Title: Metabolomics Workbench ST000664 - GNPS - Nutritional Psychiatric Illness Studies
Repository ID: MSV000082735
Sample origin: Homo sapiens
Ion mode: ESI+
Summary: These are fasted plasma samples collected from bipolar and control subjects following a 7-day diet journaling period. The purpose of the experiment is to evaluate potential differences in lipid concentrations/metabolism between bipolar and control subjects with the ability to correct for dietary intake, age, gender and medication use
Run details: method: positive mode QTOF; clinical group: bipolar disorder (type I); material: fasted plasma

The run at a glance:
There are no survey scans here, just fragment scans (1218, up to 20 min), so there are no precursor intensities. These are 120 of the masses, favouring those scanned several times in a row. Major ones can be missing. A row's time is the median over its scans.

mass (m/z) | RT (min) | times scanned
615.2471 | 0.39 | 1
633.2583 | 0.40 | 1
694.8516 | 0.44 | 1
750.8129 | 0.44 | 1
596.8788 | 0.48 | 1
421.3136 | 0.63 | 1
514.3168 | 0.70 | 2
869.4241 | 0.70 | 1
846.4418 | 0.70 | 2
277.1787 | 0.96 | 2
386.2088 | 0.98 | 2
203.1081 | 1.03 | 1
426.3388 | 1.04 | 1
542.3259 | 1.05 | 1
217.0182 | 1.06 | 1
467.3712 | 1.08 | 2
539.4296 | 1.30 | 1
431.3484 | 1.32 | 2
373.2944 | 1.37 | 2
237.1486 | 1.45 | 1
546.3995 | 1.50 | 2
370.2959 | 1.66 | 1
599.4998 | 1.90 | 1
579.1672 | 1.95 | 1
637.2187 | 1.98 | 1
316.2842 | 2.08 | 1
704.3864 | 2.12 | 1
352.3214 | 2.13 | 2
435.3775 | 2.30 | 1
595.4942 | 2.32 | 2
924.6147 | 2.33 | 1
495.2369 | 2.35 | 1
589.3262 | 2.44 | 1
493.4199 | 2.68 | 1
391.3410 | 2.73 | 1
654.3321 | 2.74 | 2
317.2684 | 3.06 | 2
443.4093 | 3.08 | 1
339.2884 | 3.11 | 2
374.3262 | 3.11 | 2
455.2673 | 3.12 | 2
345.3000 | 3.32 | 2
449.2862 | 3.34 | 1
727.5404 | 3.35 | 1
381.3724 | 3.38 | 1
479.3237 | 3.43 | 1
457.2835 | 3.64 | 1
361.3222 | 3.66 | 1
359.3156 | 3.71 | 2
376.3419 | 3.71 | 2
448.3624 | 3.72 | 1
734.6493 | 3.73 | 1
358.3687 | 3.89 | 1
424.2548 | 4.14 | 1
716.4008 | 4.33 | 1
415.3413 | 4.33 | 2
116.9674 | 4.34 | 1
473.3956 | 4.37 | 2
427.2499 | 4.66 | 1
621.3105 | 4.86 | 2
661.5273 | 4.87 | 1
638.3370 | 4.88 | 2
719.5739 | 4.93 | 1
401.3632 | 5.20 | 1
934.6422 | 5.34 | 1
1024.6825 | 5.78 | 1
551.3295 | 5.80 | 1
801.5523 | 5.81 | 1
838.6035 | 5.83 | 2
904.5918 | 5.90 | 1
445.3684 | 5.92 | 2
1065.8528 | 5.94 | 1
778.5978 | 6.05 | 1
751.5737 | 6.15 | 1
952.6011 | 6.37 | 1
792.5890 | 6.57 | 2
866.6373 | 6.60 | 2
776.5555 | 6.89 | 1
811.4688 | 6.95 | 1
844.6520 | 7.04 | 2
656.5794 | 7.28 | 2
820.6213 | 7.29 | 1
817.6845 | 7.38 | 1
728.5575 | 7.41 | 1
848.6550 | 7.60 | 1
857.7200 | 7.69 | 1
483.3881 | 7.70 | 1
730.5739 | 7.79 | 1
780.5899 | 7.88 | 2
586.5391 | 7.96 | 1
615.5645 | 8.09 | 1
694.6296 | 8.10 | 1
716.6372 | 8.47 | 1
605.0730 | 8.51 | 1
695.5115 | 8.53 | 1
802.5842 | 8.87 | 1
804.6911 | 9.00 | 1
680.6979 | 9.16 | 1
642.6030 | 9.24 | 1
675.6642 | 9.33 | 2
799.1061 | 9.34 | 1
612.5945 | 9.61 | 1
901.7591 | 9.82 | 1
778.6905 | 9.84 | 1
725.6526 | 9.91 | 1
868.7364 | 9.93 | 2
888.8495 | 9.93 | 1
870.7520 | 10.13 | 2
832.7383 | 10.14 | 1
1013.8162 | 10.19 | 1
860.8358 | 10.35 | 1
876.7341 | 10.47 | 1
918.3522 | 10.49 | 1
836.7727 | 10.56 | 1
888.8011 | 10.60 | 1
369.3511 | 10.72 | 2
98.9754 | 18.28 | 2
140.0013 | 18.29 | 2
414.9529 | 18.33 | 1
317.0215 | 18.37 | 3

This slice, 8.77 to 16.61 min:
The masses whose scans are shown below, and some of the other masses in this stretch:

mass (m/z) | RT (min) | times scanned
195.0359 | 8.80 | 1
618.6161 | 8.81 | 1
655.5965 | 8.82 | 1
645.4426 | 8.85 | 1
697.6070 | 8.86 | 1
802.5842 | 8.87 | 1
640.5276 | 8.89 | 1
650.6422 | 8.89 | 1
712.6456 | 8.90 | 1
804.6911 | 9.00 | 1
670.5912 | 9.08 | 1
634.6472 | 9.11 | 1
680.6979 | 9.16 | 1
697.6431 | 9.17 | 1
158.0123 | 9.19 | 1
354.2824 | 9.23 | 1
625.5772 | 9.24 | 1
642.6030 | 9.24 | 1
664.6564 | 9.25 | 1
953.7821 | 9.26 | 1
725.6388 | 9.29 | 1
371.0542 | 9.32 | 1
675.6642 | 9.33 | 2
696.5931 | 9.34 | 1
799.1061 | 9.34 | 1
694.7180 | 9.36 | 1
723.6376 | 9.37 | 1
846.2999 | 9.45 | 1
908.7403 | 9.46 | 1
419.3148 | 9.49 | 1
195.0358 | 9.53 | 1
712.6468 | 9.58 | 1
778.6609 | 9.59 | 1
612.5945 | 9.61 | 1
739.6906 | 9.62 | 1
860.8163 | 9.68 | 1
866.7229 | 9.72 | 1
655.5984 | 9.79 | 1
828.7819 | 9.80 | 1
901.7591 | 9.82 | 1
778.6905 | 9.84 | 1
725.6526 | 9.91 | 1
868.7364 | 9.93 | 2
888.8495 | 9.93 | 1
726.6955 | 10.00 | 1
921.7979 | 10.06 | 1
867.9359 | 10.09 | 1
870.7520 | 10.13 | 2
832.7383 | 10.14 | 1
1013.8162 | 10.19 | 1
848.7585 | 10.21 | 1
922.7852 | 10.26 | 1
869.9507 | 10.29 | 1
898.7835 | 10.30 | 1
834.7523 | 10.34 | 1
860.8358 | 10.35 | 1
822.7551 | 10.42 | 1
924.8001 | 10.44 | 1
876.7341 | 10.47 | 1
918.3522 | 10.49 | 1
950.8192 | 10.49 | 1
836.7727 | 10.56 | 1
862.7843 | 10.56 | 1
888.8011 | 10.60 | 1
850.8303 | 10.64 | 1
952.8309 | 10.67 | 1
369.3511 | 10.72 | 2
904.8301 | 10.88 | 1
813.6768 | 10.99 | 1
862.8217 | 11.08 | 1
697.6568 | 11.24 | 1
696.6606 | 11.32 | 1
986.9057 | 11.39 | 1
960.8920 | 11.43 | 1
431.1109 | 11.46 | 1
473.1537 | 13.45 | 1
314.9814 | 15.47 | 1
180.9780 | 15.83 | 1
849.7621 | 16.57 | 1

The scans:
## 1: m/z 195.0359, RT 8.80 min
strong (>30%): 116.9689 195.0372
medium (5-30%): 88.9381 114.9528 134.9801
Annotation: Likely inorganic or metal-containing ion.

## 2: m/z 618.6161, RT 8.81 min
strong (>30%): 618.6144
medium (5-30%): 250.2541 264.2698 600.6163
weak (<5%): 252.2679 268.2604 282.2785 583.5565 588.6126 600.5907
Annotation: Level 3: Cer 41:1;O2 | C41H81NO3 | [M+H-H2O]+.

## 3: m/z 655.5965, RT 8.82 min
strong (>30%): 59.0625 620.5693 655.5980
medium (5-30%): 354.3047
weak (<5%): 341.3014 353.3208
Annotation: Tentative composition C39H79N2O5+. Another ion of the same compound would help confirm this.

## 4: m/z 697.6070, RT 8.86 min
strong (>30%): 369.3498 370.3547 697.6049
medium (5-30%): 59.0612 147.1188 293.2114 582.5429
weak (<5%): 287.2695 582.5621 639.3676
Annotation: Tentative composition C41H81N2O6+. Another ion of the same compound would help confirm this.

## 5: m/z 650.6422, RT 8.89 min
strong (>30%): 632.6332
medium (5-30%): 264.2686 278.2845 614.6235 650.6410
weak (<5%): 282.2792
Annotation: Mass differences fit H2O to 632.6332, 2 H2O to 614.6235. Tentatively the lipid Cer 42:1;O2 (C42H83NO3, [M+H]+).

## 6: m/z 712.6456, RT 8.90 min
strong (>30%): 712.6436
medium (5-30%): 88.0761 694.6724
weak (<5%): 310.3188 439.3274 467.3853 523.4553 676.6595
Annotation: Tentative composition C43H86NO6+. A better scan would help confirm this.

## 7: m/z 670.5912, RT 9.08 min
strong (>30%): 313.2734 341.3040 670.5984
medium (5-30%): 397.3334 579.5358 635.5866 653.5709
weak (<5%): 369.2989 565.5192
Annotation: Assigned ions: 653.5709 C40H77O6+, 579.5358 C37H71O4+, 565.5192 C36H69O4+, 397.3334 C24H45O4+, 341.3040 C21H41O3+, 313.2734 C19H37O3+. Tentative composition C40H80NO6+.

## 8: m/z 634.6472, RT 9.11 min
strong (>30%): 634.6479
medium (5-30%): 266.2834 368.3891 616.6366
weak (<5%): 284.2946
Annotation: Composition C42H84NO2+; not identified further.

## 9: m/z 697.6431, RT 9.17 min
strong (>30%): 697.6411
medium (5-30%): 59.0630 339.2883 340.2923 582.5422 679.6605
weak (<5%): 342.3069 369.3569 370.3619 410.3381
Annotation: Composition C42H85N2O5+; not identified further. Another ion of the same compound would help confirm this.

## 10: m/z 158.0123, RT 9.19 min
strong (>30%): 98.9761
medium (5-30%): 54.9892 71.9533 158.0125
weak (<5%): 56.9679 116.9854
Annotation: Likely inorganic or metal-containing ion.

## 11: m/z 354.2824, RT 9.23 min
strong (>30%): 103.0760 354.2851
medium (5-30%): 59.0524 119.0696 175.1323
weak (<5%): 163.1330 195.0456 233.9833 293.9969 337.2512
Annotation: Fragments with one fitting formula: 119.0696 C5H11O3+, 103.0760 C5H11O2+. No formula scored well. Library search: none.

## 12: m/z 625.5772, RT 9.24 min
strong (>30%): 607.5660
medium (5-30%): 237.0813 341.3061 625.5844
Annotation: Mass differences fit H2O to 607.5660. Tentative composition C39H77O5+.

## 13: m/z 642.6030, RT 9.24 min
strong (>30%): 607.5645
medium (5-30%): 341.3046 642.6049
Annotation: Tentative composition C39H80NO5+.

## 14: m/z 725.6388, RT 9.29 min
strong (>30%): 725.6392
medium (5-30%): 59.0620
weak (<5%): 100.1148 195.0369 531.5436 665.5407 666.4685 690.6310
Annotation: Tentative composition C43H85N2O6+. Another ion of the same compound would help confirm this.

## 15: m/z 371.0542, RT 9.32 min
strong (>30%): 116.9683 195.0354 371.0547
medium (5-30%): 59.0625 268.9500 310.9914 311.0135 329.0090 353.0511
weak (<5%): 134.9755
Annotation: Likely metal adduct ion.

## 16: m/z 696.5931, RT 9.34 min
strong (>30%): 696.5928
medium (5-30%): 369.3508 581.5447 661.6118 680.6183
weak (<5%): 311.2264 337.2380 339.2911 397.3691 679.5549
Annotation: Composition C45H78NO4+; not identified further. A better scan would help confirm this.

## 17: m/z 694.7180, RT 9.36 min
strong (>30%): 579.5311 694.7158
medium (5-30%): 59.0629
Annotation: Likely inorganic or metal-containing ion.

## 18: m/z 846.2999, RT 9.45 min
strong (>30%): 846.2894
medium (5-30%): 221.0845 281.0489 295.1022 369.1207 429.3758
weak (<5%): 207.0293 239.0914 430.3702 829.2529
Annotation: Likely siloxane background ion.

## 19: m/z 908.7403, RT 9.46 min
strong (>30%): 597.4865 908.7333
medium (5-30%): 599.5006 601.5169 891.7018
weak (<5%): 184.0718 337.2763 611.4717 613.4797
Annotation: Likely formula C57H94O7 ([M+NH4]+, ion C57H98NO7+).

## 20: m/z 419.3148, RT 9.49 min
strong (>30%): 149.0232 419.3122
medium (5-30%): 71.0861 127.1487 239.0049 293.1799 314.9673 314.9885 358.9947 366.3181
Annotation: Fragments with one fitting formula: 127.1487 C9H19+, 71.0861 C5H11+. No formula scored well. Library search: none.

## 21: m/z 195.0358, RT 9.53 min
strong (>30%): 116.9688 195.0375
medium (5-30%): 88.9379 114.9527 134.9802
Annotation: Likely inorganic or metal-containing ion.

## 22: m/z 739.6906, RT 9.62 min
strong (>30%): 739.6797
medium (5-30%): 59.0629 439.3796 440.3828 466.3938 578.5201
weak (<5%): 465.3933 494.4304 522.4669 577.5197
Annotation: Composition C45H91N2O5+; not identified further. Another ion of the same compound would help confirm this.

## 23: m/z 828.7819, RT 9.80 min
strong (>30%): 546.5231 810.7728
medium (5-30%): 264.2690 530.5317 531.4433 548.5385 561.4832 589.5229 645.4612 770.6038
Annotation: Mass differences fit H2O to 810.7728. Assigned product ions: 810.7728 C54H100NO3+, 546.5231 C36H68NO2+, 531.4433 C34H59O4+, 530.5317 C36H68NO+. Tentative composition C54H102NO4+.

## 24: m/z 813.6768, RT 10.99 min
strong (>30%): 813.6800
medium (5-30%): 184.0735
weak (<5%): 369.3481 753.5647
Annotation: Probably SM 42:2;O2, C47H93N2O6P, as [M+H]+.

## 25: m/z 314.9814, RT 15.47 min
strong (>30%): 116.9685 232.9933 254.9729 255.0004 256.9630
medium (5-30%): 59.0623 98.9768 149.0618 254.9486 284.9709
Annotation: Likely metal adduct ion.

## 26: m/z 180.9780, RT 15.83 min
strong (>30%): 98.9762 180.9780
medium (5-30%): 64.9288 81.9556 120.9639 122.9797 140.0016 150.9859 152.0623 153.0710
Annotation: Likely inorganic or metal-containing ion.

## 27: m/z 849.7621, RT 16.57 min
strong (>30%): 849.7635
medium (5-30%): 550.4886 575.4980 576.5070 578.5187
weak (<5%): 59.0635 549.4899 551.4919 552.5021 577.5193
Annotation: No formula scored well. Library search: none. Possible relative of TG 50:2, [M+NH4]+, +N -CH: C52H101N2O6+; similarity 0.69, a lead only.

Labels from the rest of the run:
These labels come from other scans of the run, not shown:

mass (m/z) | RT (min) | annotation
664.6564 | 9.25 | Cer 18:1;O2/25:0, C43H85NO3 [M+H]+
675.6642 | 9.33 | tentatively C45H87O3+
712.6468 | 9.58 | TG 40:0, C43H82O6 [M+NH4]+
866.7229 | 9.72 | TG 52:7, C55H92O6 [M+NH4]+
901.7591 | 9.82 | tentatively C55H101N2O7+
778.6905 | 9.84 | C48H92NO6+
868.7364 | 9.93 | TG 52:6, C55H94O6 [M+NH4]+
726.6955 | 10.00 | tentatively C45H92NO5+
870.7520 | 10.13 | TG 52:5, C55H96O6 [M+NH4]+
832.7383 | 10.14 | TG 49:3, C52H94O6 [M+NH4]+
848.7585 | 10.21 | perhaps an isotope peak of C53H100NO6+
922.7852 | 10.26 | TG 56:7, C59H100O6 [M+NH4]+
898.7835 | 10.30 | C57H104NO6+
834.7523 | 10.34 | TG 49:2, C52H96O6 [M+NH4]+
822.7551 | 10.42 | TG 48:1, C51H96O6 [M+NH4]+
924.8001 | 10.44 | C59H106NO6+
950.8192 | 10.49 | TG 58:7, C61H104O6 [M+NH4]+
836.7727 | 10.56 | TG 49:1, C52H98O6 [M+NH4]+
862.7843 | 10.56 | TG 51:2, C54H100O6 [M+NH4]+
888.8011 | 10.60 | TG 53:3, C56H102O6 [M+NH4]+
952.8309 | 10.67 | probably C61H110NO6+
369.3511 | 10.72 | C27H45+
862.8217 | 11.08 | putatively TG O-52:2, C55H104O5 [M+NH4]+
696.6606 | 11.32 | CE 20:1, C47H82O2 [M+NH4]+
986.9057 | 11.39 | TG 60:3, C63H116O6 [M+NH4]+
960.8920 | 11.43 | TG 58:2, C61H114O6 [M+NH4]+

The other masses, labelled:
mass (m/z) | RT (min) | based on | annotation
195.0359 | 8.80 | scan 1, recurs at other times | probably an inorganic or metal-containing ion (perhaps background, or a peak's tail)
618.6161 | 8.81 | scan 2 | Cer 41:1;O2, C41H81NO3 [M+H-H2O]+
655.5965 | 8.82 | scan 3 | tentatively C39H79N2O5+
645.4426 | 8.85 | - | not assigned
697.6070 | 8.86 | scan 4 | tentatively C41H81N2O6+
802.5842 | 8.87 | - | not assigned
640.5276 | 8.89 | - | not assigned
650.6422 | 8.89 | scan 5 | tentatively Cer 42:1;O2, C42H83NO3 [M+H]+
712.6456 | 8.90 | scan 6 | tentatively C43H86NO6+
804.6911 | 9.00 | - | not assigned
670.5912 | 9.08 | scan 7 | tentatively C40H80NO6+
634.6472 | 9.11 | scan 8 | C42H84NO2+
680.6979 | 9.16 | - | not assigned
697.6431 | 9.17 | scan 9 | probably C42H85N2O5+
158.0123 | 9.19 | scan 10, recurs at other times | probably an inorganic or metal-containing ion (perhaps background, or a peak's tail)
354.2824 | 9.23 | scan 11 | not assigned
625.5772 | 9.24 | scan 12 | tentatively C39H77O5+
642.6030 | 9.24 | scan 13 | tentatively C39H80NO5+
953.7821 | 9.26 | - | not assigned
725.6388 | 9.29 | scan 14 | tentatively C43H85N2O6+
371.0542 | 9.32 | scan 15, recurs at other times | probably a metal adduct ion (perhaps background, or a peak's tail)
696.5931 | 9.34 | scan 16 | probably C45H78NO4+
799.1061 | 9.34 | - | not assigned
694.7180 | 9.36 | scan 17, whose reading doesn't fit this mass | not assigned
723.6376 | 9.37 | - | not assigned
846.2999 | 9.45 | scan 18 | probably a siloxane background ion
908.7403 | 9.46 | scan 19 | probably C57H94O7 [M+NH4]+
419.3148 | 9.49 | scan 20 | not assigned
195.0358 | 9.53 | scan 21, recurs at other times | probably an inorganic or metal-containing ion (perhaps background, or a peak's tail)
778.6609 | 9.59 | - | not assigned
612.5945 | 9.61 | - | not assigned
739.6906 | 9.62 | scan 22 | probably C45H91N2O5+
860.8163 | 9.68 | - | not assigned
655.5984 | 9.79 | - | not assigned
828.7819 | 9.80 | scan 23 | tentatively C54H102NO4+
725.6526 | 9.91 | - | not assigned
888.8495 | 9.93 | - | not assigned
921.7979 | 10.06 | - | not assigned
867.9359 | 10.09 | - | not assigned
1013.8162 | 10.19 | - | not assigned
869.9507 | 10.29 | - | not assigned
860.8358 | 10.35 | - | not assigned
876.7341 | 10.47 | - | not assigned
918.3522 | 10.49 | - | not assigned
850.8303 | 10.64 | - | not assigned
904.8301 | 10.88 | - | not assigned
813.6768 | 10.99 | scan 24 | likely SM 42:2;O2, C47H93N2O6P [M+H]+
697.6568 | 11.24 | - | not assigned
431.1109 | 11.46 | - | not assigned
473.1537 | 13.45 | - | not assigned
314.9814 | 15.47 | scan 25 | probably a metal adduct ion
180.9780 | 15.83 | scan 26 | probably an inorganic or metal-containing ion
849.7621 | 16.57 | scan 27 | not assigned